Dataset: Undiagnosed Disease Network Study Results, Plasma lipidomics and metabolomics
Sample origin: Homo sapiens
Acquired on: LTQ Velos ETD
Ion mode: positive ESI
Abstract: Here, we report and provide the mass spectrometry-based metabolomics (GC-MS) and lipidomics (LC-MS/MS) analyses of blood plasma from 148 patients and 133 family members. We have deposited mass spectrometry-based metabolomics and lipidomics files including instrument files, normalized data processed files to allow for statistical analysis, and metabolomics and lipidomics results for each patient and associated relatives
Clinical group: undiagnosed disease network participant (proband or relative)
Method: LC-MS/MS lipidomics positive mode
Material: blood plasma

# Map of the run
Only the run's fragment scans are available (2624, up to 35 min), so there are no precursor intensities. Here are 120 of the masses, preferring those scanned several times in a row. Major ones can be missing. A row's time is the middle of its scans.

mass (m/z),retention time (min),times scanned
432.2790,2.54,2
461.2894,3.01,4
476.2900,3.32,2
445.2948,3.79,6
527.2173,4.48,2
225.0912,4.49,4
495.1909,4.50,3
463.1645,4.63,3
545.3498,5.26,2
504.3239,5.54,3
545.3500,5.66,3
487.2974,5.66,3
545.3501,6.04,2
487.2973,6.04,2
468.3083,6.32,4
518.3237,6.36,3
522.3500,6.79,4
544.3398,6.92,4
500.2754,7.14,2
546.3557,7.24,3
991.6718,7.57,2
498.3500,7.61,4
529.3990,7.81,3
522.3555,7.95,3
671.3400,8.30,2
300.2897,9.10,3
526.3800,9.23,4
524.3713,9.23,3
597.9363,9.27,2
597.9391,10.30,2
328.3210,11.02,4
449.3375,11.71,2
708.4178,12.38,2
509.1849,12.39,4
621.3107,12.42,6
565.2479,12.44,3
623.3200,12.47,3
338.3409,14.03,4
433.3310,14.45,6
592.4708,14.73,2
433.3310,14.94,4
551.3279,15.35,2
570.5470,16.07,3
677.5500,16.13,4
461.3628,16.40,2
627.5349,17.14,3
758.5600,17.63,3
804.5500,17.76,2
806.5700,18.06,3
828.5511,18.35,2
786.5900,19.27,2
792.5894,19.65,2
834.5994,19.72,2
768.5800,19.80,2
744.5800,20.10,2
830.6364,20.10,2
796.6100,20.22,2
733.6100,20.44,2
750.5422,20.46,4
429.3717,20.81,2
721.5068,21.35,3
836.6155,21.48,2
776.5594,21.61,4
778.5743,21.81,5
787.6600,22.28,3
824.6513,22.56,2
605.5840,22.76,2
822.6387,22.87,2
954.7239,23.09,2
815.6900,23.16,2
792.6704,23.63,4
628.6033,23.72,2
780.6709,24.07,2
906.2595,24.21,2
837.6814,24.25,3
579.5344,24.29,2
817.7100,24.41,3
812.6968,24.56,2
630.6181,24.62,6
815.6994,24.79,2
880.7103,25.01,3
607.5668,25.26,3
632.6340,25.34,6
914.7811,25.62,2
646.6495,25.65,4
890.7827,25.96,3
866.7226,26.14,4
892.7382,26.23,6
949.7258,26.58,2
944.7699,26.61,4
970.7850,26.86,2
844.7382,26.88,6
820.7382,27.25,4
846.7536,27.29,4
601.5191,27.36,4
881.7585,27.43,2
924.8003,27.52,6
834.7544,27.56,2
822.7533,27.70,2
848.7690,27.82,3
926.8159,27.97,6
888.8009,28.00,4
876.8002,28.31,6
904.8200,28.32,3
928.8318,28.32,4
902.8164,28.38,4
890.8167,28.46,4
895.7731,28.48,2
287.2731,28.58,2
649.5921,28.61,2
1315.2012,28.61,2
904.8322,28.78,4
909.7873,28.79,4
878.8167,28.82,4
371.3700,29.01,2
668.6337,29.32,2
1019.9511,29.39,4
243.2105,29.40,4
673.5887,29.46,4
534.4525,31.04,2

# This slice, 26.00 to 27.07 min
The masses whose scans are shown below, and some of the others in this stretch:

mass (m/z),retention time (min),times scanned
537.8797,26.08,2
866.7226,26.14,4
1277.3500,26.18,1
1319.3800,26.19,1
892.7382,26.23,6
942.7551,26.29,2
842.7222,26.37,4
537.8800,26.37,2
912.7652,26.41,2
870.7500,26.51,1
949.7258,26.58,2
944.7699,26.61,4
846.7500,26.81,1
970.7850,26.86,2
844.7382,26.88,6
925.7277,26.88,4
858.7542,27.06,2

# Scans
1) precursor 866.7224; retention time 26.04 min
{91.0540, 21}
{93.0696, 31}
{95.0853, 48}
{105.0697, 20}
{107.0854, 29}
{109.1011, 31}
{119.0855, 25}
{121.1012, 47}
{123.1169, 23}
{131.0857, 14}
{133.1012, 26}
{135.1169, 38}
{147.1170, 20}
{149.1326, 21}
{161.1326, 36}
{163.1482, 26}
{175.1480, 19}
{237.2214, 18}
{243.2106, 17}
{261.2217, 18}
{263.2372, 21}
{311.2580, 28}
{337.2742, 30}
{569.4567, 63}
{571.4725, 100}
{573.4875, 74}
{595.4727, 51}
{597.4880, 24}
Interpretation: [M+NH4]+ of TG 52:7, C55H92O6 (rule-based lipid annotation).
Assigned peaks:
- 597.4880 C39H65O4+
- 595.4727 C39H63O4+
- 573.4875 C37H65O4+
- 571.4725 C37H63O4+
- 569.4567 C37H61O4+
- 337.2742 C21H37O3+
- 311.2580 C19H35O3+
- 263.2372 C18H31O+
- 261.2217 C18H29O+
- 243.2106 C18H27+
- 237.2214 C16H29O+
- 175.1480 C13H19+
- 163.1482 C12H19+
- 161.1326 C12H17+
- 149.1326 C11H17+
- 147.1170 C11H15+
- 135.1169 C10H15+
- 133.1012 C10H13+
- 131.0857 C10H11+
- 123.1169 C9H15+
- 121.1012 C9H13+
- 119.0855 C9H11+
- 109.1011 C8H13+
- 107.0854 C8H11+
- 105.0697 C8H9+
- 95.0853 C7H11+
- 93.0696 C7H9+
- 91.0540 C7H7+

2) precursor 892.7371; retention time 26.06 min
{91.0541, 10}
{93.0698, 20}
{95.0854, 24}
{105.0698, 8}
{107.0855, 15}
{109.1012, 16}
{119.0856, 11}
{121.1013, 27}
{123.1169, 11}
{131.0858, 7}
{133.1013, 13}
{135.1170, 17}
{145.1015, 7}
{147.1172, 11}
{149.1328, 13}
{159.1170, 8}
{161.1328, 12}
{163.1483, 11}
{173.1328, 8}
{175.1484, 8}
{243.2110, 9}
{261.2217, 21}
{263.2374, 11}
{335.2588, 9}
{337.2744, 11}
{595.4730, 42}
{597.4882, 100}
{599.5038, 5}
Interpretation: triacylglycerol; TG 54:8; C57H94O6; [M+NH4]+.
Assigned peaks:
- 599.5038 C39H67O4+
- 597.4882 C39H65O4+
- 595.4730 C39H63O4+
- 337.2744 C21H37O3+
- 335.2588 C21H35O3+
- 263.2374 C18H31O+
- 261.2217 C18H29O+
- 243.2110 C18H27+
- 175.1484 C13H19+
- 173.1328 C13H17+
- 163.1483 C12H19+
- 161.1328 C12H17+
- 159.1170 C12H15+
- 149.1328 C11H17+
- 147.1172 C11H15+
- 145.1015 C11H13+
- 135.1170 C10H15+
- 133.1013 C10H13+
- 131.0858 C10H11+
- 123.1169 C9H15+
- 121.1013 C9H13+
- 119.0856 C9H11+
- 109.1012 C8H13+
- 107.0855 C8H11+
- 105.0698 C8H9+
- 95.0854 C7H11+
- 93.0698 C7H9+
- 91.0541 C7H7+

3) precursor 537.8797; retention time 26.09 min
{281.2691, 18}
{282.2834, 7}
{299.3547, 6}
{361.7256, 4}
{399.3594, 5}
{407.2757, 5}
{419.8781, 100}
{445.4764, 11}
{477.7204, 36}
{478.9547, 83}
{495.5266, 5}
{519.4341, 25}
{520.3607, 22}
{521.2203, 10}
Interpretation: Reads as inorganic or metal-containing ion. (p = 0.80)

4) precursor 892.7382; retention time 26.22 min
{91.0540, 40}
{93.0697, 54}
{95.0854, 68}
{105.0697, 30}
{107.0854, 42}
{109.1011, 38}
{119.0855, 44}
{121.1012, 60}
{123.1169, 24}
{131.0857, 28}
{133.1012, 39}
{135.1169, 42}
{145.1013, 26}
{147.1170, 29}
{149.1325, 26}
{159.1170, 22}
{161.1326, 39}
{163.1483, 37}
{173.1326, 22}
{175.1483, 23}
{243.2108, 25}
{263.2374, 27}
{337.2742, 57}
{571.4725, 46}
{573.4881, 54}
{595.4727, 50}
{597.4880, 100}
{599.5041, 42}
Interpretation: [M+NH4]+ of TG 54:8, C57H94O6 (rule-based lipid annotation). Only the total of carbons and double bonds is known.
Assigned peaks:
- 599.5041 C39H67O4+
- 597.4880 C39H65O4+
- 595.4727 C39H63O4+
- 573.4881 C37H65O4+
- 571.4725 C37H63O4+
- 337.2742 C21H37O3+
- 263.2374 C18H31O+
- 243.2108 C18H27+
- 175.1483 C13H19+
- 173.1326 C13H17+
- 163.1483 C12H19+
- 161.1326 C12H17+
- 159.1170 C12H15+
- 149.1325 C11H17+
- 147.1170 C11H15+
- 145.1013 C11H13+
- 135.1169 C10H15+
- 133.1012 C10H13+
- 131.0857 C10H11+
- 123.1169 C9H15+
- 121.1012 C9H13+
- 119.0855 C9H11+
- 109.1011 C8H13+
- 107.0854 C8H11+
- 105.0697 C8H9+
- 95.0854 C7H11+
- 93.0697 C7H9+
- 91.0540 C7H7+

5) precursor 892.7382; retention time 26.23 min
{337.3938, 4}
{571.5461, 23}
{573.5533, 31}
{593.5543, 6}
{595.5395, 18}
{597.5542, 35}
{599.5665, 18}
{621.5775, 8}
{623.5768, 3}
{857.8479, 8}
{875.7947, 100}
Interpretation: Tentative composition C57H98NO6+. Some main peaks are unassigned, so the spectrum may be mixed.

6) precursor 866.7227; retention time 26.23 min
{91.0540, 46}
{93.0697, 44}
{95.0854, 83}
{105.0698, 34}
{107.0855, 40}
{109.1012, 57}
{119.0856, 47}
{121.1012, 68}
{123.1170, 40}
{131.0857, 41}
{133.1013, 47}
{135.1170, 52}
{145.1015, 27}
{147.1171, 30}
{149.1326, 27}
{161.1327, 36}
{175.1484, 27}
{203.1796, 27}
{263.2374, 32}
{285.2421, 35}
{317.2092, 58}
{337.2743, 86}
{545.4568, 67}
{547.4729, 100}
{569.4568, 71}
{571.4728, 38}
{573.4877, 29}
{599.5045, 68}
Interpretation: [M+NH4]+ of TG 52:7, C55H92O6 (rule-based lipid annotation).
Assigned peaks:
- 599.5045 C39H67O4+
- 573.4877 C37H65O4+
- 571.4728 C37H63O4+
- 569.4568 C37H61O4+
- 547.4729 C35H63O4+
- 545.4568 C35H61O4+
- 337.2743 C21H37O3+
- 285.2421 C17H33O3+
- 263.2374 C18H31O+
- 203.1796 C15H23+
- 175.1484 C13H19+
- 161.1327 C12H17+
- 149.1326 C11H17+
- 147.1171 C11H15+
- 145.1015 C11H13+
- 135.1170 C10H15+
- 133.1013 C10H13+
- 131.0857 C10H11+
- 123.1170 C9H15+
- 121.1012 C9H13+
- 119.0856 C9H11+
- 109.1012 C8H13+
- 107.0855 C8H11+
- 105.0698 C8H9+
- 95.0854 C7H11+
- 93.0697 C7H9+
- 91.0540 C7H7+

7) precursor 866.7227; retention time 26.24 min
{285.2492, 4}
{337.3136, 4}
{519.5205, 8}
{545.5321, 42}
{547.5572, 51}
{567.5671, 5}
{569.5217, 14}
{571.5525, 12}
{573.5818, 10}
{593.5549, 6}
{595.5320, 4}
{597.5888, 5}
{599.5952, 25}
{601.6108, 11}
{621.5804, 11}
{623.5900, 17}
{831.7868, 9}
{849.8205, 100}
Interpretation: Tentative composition C55H96NO6+.

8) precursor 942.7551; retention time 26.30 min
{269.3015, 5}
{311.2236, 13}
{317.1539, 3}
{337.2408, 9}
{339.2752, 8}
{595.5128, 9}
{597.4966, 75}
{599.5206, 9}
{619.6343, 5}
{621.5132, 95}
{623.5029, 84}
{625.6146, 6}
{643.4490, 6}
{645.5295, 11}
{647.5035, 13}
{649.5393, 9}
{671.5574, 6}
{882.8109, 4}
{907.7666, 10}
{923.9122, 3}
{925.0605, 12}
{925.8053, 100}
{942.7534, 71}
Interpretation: Tentative composition C61H100NO6+. (p = 0.83).
Assigned peaks:
- 942.7534 C61H100NO6+ precursor
- 649.5393 C40H73O6+
- 647.5035 C43H67O4+
- 625.6146 C40H81O4+
- 623.5029 C41H67O4+
- 621.5132 C41H67NO3+•
- 599.5206 C43H67O+
- 311.2236 C21H29NO+•

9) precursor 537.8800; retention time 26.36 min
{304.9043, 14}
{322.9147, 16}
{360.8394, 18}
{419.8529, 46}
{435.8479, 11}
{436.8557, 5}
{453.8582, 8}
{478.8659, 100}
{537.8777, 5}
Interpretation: Reads as inorganic or metal-containing ion. (p = 0.80)

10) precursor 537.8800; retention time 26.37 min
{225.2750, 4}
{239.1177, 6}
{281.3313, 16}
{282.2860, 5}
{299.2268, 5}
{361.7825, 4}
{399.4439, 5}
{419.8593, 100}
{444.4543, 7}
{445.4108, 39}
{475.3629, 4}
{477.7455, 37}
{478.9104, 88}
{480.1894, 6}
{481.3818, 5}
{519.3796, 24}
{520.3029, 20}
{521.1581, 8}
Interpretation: Reads as inorganic or metal-containing ion. This scan alone may not settle the call. (p = 0.78)

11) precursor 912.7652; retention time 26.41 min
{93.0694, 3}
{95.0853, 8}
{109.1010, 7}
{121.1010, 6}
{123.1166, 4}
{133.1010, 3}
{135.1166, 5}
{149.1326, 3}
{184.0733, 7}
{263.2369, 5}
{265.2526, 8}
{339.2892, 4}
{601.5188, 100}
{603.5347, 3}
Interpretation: Tentative composition C57H102NO7+.
Assigned peaks:
- 601.5188 C39H69O4+
- 265.2526 C18H33O+
- 263.2369 C18H31O+
- 135.1166 C10H15+
- 123.1166 C9H15+
- 121.1010 C9H13+
- 109.1010 C8H13+
- 95.0853 C7H11+

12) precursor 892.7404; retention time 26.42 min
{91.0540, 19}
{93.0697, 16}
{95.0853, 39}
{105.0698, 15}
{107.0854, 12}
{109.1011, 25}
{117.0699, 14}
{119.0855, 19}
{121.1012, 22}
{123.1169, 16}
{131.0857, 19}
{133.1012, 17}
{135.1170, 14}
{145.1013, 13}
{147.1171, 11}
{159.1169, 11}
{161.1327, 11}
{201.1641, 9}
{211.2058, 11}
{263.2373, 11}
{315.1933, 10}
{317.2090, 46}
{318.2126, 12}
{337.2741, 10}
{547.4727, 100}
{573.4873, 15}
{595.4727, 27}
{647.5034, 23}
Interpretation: triacylglycerol; TG 54:8; C57H94O6; [M+NH4]+.
Assigned peaks:
- 647.5034 C43H67O4+
- 595.4727 C39H63O4+
- 573.4873 C37H65O4+
- 547.4727 C35H63O4+
- 337.2741 C21H37O3+
- 263.2373 C18H31O+
- 211.2058 C14H27O+
- 201.1641 C15H21+
- 161.1327 C12H17+
- 159.1169 C12H15+
- 147.1171 C11H15+
- 145.1013 C11H13+
- 135.1170 C10H15+
- 133.1012 C10H13+
- 131.0857 C10H11+
- 123.1169 C9H15+
- 121.1012 C9H13+
- 119.0855 C9H11+
- 117.0699 C9H9+
- 109.1011 C8H13+
- 107.0854 C8H11+
- 105.0698 C8H9+
- 95.0853 C7H11+
- 93.0697 C7H9+
- 91.0540 C7H7+

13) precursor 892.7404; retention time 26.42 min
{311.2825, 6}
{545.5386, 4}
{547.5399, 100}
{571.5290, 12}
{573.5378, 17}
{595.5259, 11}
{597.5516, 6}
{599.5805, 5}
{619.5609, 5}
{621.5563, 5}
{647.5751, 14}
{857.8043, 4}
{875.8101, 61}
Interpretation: Ion formula C57H98NO6+; adduct and structure open. This scan alone may not settle the call.

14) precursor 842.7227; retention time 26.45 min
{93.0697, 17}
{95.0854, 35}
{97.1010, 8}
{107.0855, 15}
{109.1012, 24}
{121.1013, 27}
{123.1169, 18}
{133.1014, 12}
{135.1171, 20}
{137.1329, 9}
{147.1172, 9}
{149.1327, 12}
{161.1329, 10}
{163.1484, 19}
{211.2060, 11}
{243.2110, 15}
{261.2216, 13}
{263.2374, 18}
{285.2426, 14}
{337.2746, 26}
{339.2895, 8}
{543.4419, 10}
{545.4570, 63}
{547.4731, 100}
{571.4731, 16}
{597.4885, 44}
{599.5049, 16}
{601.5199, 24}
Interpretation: Level 3: TG 50:5 | C53H92O6 | [M+NH4]+.
Assigned peaks:
- 601.5199 C39H69O4+
- 599.5049 C39H67O4+
- 597.4885 C39H65O4+
- 571.4731 C37H63O4+
- 547.4731 C35H63O4+
- 545.4570 C35H61O4+
- 543.4419 C35H59O4+
- 339.2895 C21H39O3+
- 337.2746 C21H37O3+
- 285.2426 C17H33O3+
- 263.2374 C18H31O+
- 261.2216 C18H29O+
- 243.2110 C18H27+
- 211.2060 C14H27O+
- 163.1484 C12H19+
- 161.1329 C12H17+
- 149.1327 C11H17+
- 147.1172 C11H15+
- 137.1329 C10H17+
- 135.1171 C10H15+
- 133.1014 C10H13+
- 123.1169 C9H15+
- 121.1013 C9H13+
- 109.1012 C8H13+
- 107.0855 C8H11+
- 97.1010 C7H13+
- 95.0854 C7H11+
- 93.0697 C7H9+

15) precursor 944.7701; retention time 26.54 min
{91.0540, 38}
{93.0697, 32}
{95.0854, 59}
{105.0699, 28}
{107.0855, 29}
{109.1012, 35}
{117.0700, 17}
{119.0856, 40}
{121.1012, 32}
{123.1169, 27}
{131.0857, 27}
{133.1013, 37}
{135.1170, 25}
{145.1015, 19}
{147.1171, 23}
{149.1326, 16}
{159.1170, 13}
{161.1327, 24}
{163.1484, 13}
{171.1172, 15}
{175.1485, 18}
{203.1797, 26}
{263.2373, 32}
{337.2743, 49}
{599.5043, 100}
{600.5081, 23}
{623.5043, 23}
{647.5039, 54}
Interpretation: Level 3: TG 58:10 | C61H98O6 | [M+NH4]+.
Assigned peaks:
- 647.5039 C43H67O4+
- 623.5043 C41H67O4+
- 599.5043 C39H67O4+
- 337.2743 C21H37O3+
- 263.2373 C18H31O+
- 203.1797 C15H23+
- 175.1485 C13H19+
- 171.1172 C13H15+
- 163.1484 C12H19+
- 161.1327 C12H17+
- 159.1170 C12H15+
- 149.1326 C11H17+
- 147.1171 C11H15+
- 145.1015 C11H13+
- 135.1170 C10H15+
- 133.1013 C10H13+
- 131.0857 C10H11+
- 123.1169 C9H15+
- 121.1012 C9H13+
- 119.0856 C9H11+
- 117.0700 C9H9+
- 109.1012 C8H13+
- 107.0855 C8H11+
- 105.0699 C8H9+
- 95.0854 C7H11+
- 93.0697 C7H9+
- 91.0540 C7H7+

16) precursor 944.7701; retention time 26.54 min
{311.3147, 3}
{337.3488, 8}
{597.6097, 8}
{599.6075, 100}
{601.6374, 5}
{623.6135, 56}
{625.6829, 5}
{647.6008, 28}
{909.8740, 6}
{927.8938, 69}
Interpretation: Tentative composition C61H102NO6+.

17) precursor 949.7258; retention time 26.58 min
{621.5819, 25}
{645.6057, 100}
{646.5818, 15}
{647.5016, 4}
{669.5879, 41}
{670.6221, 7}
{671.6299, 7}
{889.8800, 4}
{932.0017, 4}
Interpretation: Comes out with scan 15, and the two masses fit one molecule, C61H98O6, as [M+NH4]+ there and [M+Na]+ here. That would make the ion C61H98NaO6+.

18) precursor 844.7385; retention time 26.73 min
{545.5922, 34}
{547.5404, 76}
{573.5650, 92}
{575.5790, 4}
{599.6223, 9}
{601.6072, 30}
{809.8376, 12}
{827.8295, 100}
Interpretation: Ion formula C53H98NO6+; adduct and structure open. This scan alone may not settle the call.

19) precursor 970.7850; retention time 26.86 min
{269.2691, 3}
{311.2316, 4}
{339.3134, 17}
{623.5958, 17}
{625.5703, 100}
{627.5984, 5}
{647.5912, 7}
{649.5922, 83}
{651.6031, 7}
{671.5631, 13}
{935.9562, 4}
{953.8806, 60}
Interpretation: Tentative composition C63H104NO6+.
Assigned peaks:
- 671.5631 C43H75O5+
- 649.5922 C45H77O2+
- 625.5703 C46H73+
- 623.5958 C40H79O4+

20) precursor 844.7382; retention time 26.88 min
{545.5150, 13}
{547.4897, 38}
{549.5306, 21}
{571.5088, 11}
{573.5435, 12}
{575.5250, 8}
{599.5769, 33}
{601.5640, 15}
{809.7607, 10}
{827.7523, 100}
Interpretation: Tentative composition C53H98NO6+.

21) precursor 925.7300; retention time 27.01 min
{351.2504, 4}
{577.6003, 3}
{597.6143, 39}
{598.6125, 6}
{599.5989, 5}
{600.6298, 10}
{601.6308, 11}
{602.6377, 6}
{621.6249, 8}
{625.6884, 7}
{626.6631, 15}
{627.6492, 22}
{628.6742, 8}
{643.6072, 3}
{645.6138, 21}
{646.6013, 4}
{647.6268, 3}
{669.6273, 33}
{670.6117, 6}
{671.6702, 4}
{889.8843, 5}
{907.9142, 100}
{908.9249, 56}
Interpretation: Tentative composition C61H97O6+. This scan alone may not settle the call.

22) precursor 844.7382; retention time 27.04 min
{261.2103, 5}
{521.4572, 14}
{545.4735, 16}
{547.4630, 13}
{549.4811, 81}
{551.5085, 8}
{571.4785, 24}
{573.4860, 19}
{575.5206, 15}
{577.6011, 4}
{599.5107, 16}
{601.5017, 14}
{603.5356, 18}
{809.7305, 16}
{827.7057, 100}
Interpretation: Ion formula C53H98NO6+; adduct and structure open.

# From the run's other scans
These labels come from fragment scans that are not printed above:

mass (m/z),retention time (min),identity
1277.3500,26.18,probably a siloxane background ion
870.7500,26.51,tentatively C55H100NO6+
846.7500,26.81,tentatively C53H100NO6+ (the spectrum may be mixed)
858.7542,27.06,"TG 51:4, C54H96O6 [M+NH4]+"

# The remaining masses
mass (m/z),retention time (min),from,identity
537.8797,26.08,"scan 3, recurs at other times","probably an inorganic or metal-containing ion (perhaps background, or a peak's tail)"
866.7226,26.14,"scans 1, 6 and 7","TG 52:7, C55H92O6 [M+NH4]+"
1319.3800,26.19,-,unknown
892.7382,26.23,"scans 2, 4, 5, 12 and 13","TG 54:8, C57H94O6 [M+NH4]+"
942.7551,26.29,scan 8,tentatively C61H100NO6+
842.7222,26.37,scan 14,"TG 50:5, C53H92O6 [M+NH4]+"
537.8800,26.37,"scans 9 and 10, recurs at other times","probably an inorganic or metal-containing ion (perhaps background, or a peak's tail)"
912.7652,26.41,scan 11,tentatively C57H102NO7+
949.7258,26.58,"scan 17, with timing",probably [M+Na]+ of the molecule that gives 944.7699 (TG 58:10)
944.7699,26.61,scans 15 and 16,"TG 58:10, C61H98O6 [M+NH4]+"
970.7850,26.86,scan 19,tentatively C63H104NO6+
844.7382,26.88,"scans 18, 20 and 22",probably C53H98NO6+
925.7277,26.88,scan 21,tentatively C61H97O6+

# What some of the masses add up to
- At 26.61 min, 2 masses probably come from one molecule, TG 58:10 (C61H98O6): 944.7699 [M+NH4]+ and 949.7258 [M+Na]+.